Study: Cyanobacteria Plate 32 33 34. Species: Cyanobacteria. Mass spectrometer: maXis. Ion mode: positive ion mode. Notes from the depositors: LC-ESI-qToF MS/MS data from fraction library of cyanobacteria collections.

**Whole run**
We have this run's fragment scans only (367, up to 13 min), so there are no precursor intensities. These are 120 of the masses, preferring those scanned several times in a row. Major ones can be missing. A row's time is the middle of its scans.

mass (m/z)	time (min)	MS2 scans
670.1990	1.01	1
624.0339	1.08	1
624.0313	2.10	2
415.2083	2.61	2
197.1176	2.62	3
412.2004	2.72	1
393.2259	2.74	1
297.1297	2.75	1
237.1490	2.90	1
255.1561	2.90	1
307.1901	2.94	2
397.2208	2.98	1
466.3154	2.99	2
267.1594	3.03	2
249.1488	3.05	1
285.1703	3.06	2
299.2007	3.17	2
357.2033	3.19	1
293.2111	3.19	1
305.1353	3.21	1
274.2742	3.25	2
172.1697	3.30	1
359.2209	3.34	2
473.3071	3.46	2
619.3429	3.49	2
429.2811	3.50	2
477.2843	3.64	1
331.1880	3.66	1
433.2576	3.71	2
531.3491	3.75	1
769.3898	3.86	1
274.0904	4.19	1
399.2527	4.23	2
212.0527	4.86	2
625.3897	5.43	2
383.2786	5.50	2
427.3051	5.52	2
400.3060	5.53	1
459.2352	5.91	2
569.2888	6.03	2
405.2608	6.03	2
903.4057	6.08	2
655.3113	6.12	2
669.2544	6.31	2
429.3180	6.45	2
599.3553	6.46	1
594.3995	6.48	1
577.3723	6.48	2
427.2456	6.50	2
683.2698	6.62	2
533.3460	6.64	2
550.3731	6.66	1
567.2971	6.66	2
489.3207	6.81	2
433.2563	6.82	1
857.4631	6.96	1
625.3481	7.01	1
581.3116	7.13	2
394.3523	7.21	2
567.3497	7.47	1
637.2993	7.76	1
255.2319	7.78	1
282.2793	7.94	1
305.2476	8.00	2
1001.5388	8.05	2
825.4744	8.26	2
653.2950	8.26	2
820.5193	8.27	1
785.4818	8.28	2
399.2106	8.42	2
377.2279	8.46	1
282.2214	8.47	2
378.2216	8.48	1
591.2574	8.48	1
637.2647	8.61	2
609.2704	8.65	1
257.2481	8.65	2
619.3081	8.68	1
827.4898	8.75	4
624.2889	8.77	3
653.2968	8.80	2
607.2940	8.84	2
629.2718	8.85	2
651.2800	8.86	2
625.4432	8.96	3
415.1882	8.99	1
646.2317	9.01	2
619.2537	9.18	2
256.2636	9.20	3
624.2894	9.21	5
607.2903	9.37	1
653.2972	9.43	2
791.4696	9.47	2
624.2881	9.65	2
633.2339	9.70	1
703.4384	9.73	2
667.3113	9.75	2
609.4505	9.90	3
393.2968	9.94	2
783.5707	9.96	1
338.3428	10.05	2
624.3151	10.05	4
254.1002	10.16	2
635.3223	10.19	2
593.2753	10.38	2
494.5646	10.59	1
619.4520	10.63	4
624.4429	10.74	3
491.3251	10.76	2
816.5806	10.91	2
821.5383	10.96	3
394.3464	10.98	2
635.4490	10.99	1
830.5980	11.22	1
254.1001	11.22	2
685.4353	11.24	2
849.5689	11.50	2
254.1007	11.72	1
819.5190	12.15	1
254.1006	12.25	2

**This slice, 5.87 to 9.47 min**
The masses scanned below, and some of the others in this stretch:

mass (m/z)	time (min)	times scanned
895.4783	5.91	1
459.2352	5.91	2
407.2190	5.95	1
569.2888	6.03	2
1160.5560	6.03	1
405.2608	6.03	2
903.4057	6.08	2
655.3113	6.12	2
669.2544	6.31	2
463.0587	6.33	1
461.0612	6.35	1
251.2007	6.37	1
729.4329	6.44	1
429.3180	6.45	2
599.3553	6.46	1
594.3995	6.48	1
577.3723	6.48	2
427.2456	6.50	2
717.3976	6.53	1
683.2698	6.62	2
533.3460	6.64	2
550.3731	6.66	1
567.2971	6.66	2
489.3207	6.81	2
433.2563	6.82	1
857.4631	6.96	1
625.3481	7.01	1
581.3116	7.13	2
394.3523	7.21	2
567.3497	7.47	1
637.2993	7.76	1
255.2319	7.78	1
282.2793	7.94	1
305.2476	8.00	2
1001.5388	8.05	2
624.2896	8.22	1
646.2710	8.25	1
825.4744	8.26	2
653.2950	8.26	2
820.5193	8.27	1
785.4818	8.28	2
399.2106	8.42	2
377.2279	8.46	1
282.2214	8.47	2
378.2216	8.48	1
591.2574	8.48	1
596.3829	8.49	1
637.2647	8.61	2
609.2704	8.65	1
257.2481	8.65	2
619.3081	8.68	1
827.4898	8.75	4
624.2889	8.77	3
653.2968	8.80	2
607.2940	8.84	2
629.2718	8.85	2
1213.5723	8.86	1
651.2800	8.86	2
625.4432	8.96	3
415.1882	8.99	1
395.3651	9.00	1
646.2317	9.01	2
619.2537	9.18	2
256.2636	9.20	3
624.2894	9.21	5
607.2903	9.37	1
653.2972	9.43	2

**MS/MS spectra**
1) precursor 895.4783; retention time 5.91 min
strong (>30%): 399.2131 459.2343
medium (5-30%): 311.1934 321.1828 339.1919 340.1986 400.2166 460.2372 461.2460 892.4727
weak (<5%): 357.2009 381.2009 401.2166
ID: Best ion formula, uncertain: C48H72NaO14+.
Peak formulas, by exact mass: 339.1919 = C20H28NaO3+ | 357.2009 = C20H30NaO4+

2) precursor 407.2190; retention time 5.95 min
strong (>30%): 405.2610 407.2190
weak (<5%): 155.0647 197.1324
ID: Best ion formula, uncertain: C24H32NaO4+.

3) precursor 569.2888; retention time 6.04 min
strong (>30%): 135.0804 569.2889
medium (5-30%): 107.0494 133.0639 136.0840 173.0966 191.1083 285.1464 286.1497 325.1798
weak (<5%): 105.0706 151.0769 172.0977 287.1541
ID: [M+H]+ of C36H40O6; a weak lead is CC(C)(c1ccc(O)cc1)c1ccc(OCC(O)COc2ccc(C(C)(C)c3ccc(OCC4CO4)cc3)cc2)cc1 or something close to it. Likely class: Benzene and substituted derivatives.
Peak formulas, by exact mass: 105.0706 = C8H9+ | 107.0494 = C7H7O+ | 133.0639 = C9H9O+ | 135.0804 = C9H11O+ | 173.0966 = C12H13O+ | 285.1464 = C18H21O3+ | 325.1798 = C21H25O3+ | 569.2889 = C36H41O6+ precursor

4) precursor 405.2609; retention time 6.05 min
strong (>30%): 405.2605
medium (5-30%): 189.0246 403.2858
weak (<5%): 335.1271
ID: Best ion formula, uncertain: C22H38NaO5+. Another ion of the same compound would help confirm this.

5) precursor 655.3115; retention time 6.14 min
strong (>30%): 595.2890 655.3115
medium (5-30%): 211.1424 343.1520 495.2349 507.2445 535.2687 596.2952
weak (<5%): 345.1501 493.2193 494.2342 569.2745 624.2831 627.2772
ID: Precursor loses C2H4 to 627.2772, C2H4O2 to 595.2890.

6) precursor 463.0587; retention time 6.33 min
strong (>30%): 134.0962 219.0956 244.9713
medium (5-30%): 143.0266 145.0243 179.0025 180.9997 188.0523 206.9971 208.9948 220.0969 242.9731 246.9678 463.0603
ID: Best ion formula, uncertain: C20H24Cl3N2O2S+. The selected precursor is its M+2 isotope peak.

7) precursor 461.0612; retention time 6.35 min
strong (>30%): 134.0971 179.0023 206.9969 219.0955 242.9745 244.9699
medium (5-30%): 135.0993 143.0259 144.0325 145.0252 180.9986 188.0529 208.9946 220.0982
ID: [M+H]+ of C20H23Cl3N2O2S; best candidate, uncertain: Barbamide, COC(=CC(=O)N(C)C(Cc1ccccc1)c1nccs1)CC(C)C(Cl)(Cl)Cl.
Peak formulas, by exact mass: 134.0971 = C9H12N+ | 143.0259 = C7H8ClO+ | 179.0023 = C7H9Cl2O+ | 188.0529 = C11H10NS+ | 244.9699 = C9H7Cl2N2S+
Chance of each structure for C20H23Cl3N2O2S [M+H]+: Barbamide, COC(=CC(=O)N(C)C(Cc1ccccc1)c1nccs1)CC(C)C(Cl)(Cl)Cl: 0.55 | something else: 0.45

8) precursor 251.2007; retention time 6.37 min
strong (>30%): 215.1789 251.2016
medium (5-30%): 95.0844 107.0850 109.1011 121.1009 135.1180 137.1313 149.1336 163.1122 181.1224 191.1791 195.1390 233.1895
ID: A weak lead: FA 16:3, C16H26O2, [M+H]+.
Peak formulas, by exact mass: 95.0844 = C7H11+ | 107.0850 = C8H11+ | 109.1011 = C8H13+ | 121.1009 = C9H13+ | 137.1313 = C10H17+ | 163.1122 = C11H15O+ (C5H12O lost) | 181.1224 = C11H17O2+ (C5H10 lost) | 191.1791 = C14H23+ (C2H4O2 lost) | 195.1390 = C12H19O2+ (C4H8 lost) | 215.1789 = C16H23+ (2 H2O lost) | 233.1895 = C16H25O+ (H2O lost) | 251.2016 = C16H27O2+ precursor

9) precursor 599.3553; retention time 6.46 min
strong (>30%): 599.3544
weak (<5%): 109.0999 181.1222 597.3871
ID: The ion is C33H52NaO8+. Another ion of the same compound would help confirm this.

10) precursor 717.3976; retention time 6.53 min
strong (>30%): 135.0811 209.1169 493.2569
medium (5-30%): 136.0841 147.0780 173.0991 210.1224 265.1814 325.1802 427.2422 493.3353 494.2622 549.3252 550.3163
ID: Best ion formula, uncertain: C43H57O9+.
Peak formulas, by exact mass: 135.0811 = C9H11O+ | 209.1169 = C12H17O3+ | 265.1814 = C16H25O3+ | 325.1802 = C21H25O3+ | 493.2569 = C30H37O6+ | 550.3163 = C30H46O9+•

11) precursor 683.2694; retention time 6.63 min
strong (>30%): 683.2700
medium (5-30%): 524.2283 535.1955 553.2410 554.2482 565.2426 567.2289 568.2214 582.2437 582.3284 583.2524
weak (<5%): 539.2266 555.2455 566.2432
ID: Best ion formula, uncertain: C35H40N4NaO9+.
Peak formulas, by exact mass: 567.2289 = C28H36N2NaO9+ | 683.2700 = C35H40N4NaO9+ precursor

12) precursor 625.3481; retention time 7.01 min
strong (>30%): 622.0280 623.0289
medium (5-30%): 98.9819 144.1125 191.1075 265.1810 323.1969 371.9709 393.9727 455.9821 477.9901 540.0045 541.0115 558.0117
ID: Best ion formula, uncertain: C33H54O9P+. This scan alone may not settle the call. Some main peaks are unassigned, so the spectrum may be mixed.

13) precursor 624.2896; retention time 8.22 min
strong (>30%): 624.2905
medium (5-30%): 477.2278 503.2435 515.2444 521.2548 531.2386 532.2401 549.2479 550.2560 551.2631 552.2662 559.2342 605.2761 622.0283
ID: No confident match or formula.

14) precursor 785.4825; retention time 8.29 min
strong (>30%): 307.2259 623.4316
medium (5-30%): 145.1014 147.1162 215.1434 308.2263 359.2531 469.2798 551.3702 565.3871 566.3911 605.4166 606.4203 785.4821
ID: Precursor loses C6H10O5 to 623.4316, C6H12O6 to 605.4166. Small ions: 147.1162 C11H15+, 145.1014 C11H13+.

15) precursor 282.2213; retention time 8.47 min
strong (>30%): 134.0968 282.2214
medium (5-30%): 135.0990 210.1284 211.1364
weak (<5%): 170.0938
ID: [M+H]+ of C20H27N; best candidate, uncertain: N-phenyl-4-(2,4,4-trimethylpentan-2-yl)aniline, CC(C)(C)CC(C)(C)c1ccc(Nc2ccccc2)cc1. Likely class: Benzene and substituted derivatives.
Peak formulas, by exact mass: 134.0968 = C9H12N+ | 210.1284 = C15H16N+ (C5H12 lost) | 211.1364 = C15H17N+• | 282.2214 = C20H28N+ precursor
Chance of each structure for C20H27N [M+H]+: N-phenyl-4-(2,4,4-trimethylpentan-2-yl)aniline, CC(C)(C)CC(C)(C)c1ccc(Nc2ccccc2)cc1: 0.58 | DBDPA, CC(C)(C)c1ccc(Nc2ccc(C(C)(C)C)cc2)cc1: 0.10 | 4-(2-methylheptan-2-yl)-N-phenylaniline, CCCCCC(C)(C)c1ccc(Nc2ccccc2)cc1: 0.06 | something else: 0.26

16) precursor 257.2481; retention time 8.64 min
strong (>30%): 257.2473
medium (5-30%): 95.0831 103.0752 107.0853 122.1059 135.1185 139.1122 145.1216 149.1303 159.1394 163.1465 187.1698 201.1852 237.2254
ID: C16H33O2+; most likely C16H32O2 as [M+H]+. No structure assigned.

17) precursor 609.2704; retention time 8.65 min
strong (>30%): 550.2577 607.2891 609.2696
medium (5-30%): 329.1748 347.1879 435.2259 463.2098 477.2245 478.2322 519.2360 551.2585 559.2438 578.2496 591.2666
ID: Best ion formula, uncertain: C35H37N4O6+.

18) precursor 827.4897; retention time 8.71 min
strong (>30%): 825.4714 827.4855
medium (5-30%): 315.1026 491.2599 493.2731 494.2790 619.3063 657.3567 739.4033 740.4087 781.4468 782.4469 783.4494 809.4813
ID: Precursor loses H2O to 809.4813, C2H6O to 781.4468.

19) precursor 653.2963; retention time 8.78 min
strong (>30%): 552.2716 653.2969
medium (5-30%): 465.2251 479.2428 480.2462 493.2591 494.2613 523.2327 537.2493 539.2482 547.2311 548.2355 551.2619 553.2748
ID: C37H41N4O7+; most likely C37H40N4O7 as [M+H]+. No structure assigned. Likely class: Tetrapyrroles and derivatives.
Peak formulas, by exact mass: 523.2327 = C31H31N4O4+ | 537.2493 = C32H33N4O4+ | 539.2482 = C28H35N4O7+ | 548.2355 = C30H34N3O7+ | 653.2969 = C37H41N4O7+ precursor

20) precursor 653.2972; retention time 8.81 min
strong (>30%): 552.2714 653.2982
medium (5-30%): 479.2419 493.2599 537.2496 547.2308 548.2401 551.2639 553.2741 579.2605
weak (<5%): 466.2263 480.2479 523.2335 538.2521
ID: C37H41N4O7+; most likely C37H40N4O7 as [M+H]+. No structure assigned. Likely class: Tetrapyrroles and derivatives.
Peak formulas, by exact mass: 523.2335 = C31H31N4O4+ | 537.2496 = C32H33N4O4+ | 551.2639 = C33H35N4O4+ | 579.2605 = C34H35N4O5+ (C3H6O2 lost) | 653.2982 = C37H41N4O7+ precursor

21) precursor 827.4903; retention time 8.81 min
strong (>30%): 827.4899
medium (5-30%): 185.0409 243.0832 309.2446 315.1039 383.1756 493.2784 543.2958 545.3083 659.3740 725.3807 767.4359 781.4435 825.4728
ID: Precursor loses C2H6O to 781.4435.

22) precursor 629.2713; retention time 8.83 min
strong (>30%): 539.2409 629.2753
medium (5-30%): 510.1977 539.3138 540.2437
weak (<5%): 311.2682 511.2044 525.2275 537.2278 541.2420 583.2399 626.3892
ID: C36H38N4NaO5+; most likely C36H38N4O5 as [M+Na]+. No structure assigned.
Peak formulas, by exact mass: 510.1977 = C28H29N3NaO5+ | 629.2753 = C36H38N4NaO5+ precursor

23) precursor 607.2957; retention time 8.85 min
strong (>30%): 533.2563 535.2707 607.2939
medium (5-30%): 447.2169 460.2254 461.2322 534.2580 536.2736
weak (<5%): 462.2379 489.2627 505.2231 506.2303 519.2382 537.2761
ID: Comes out with scan 22, and the two masses fit one molecule, C36H38N4O5, as [M+Na]+ there and [M+H]+ here. So this ion is probably C36H39N4O5+.
Peak formulas, by exact mass: 505.2231 = C31H29N4O3+ | 506.2303 = C33H32NO4+ | 519.2382 = C32H31N4O3+ (C4H8O2 lost) | 533.2563 = C33H33N4O3+ (C3H6O2 lost) | 535.2707 = C33H35N4O3+ (C3H4O2 lost) | 607.2939 = C36H39N4O5+ precursor

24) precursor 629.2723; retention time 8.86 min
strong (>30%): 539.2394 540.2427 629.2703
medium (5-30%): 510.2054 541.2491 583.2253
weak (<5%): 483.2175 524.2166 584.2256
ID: C36H38N4NaO5+; most likely C36H38N4O5 as [M+Na]+. No structure assigned.
Peak formulas, by exact mass: 539.2394 = C33H32N4NaO2+ (C3H6O3 lost) | 629.2703 = C36H38N4NaO5+ precursor

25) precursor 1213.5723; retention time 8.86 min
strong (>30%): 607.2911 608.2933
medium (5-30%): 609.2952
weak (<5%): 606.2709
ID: Elutes with scan 22, and together they fit one molecule, C36H38N4O5, as [M+Na]+ there and [2M+H]+ here. So this ion is probably C72H77N8O10+.

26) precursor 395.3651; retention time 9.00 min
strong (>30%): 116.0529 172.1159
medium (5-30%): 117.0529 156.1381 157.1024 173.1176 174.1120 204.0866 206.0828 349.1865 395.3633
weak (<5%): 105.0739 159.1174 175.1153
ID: Best ion formula, uncertain: C29H47+. This scan alone may not settle the call. Some main peaks are unassigned, so the spectrum may be mixed.

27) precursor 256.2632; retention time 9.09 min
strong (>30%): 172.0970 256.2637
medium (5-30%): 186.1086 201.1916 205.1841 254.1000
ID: Best ion formula, uncertain: C16H34NO+.

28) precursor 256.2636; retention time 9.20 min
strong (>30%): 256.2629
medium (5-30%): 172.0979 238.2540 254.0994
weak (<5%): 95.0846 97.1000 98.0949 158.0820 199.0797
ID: Best ion formula, uncertain: C16H34NO+.

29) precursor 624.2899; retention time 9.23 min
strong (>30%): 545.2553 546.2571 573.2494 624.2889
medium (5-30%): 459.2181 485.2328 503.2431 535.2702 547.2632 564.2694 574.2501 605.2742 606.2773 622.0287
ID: Ion C35H36F2N7O2+; neutral C35H35F2N7O2, RDBE 21; structure open.
Peak formulas, by exact mass: 503.2431 = C32H31N4O2+ | 564.2694 = C33H32F2N7+ (C2H4O2 lost) | 573.2494 = C35H32FN5O2+• | 605.2742 = C35H33F2N7O+• | 624.2889 = C35H36F2N7O2+ precursor

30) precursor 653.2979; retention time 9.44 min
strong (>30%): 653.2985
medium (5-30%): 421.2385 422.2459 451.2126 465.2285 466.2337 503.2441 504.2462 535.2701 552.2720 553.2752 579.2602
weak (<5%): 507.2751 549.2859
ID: C37H41N4O7+; most likely C37H40N4O7 as [M+H]+. No structure assigned. Likely class: Tetrapyrroles and derivatives.
Peak formulas, by exact mass: 466.2337 = C26H32N3O5+ | 579.2602 = C34H35N4O5+ (C3H6O2 lost) | 653.2985 = C37H41N4O7+ precursor

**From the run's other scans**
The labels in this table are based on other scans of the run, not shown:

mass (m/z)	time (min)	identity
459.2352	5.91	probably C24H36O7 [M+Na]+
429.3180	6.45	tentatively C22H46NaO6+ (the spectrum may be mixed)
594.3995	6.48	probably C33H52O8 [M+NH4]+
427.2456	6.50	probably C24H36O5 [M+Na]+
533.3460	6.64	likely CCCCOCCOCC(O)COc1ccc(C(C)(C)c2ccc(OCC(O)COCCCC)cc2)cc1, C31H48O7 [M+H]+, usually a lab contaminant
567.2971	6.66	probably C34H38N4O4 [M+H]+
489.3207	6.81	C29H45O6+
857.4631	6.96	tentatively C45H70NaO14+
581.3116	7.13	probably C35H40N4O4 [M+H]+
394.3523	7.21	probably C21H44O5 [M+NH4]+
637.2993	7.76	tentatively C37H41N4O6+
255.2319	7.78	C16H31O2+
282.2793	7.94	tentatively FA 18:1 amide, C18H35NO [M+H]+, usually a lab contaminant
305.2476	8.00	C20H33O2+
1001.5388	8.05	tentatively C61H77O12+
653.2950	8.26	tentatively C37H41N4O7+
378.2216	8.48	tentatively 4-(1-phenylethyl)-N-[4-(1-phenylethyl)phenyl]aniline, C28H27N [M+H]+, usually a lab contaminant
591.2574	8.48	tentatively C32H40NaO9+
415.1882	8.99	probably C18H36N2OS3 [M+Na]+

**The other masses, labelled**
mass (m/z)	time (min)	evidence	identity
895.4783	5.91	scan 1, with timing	probably [2M+Na]+ of the molecule that gives 459.2352 (C24H36O7)
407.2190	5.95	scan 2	tentatively C24H32NaO4+
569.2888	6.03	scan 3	tentatively CC(C)(c1ccc(O)cc1)c1ccc(OCC(O)COc2ccc(C(C)(C)c3ccc(OCC4CO4)cc3)cc2)cc1 or an isomer, C36H40O6 [M+H]+, usually a lab contaminant
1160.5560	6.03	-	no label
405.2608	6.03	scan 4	tentatively C22H38NaO5+
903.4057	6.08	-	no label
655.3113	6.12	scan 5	no label
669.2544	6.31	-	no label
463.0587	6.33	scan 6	perhaps an isotope peak of C20H24Cl3N2O2S+
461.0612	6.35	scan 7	tentatively Barbamide, C20H23Cl3N2O2S [M+H]+
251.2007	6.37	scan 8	tentatively FA 16:3, C16H26O2 [M+H]+
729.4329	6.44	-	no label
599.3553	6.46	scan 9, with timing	probably [M+Na]+ of the molecule that gives 594.3995 (C33H52O8)
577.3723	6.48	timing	probably [M+H]+ of the molecule that gives 594.3995 (C33H52O8)
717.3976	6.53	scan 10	tentatively C43H57O9+
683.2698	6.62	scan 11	tentatively C35H40N4NaO9+
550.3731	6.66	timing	probably [M+NH4]+ of the molecule that gives 533.3460 (C31H48O7), usually a lab contaminant
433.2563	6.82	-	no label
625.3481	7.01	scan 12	tentatively C33H54O9P+ (the spectrum may be mixed)
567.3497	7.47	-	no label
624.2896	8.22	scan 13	no label
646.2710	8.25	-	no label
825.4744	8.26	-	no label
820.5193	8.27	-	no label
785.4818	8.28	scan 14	no label
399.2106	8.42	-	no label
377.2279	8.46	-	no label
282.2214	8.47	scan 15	tentatively N-phenyl-4-(2,4,4-trimethylpentan-2-yl)aniline, C20H27N [M+H]+, usually a lab contaminant
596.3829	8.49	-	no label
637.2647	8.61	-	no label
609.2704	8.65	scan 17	tentatively C35H37N4O6+
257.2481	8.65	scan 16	probably C16H32O2 [M+H]+
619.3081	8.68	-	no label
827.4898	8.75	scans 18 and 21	no label
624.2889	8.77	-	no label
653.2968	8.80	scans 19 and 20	probably C37H40N4O7 [M+H]+
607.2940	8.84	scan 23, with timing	probably [M+H]+ of the molecule that gives 629.2718 (C36H38N4O5)
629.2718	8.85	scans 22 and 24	probably C36H38N4O5 [M+Na]+
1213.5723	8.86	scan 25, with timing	probably [2M+H]+ of the molecule that gives 629.2718 (C36H38N4O5)
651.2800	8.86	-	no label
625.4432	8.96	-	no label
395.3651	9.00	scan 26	tentatively C29H47+ (the spectrum may be mixed)
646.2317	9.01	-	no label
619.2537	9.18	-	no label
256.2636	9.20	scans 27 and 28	tentatively C16H34NO+
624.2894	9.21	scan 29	C35H36F2N7O2+
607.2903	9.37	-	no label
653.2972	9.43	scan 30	probably C37H40N4O7 [M+H]+

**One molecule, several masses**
- At 5.91 min, 2 masses probably come from one molecule, C24H36O7: 459.2352 [M+Na]+ and 895.4783 [2M+Na]+.
- At 6.48 min, 3 masses probably come from one molecule, C33H52O8: 594.3995 [M+NH4]+, 577.3723 [M+H]+ and 599.3553 [M+Na]+.
- At 6.64 min, 2 masses probably come from one molecule, likely CCCCOCCOCC(O)COc1ccc(C(C)(C)c2ccc(OCC(O)COCCCC)cc2)cc1 (C31H48O7), usually a lab contaminant: 533.3460 [M+H]+ and 550.3731 [M+NH4]+.
- At 8.85 min, 3 masses probably come from one molecule, C36H38N4O5: 629.2718 [M+Na]+, 607.2940 [M+H]+ and 1213.5723 [2M+H]+.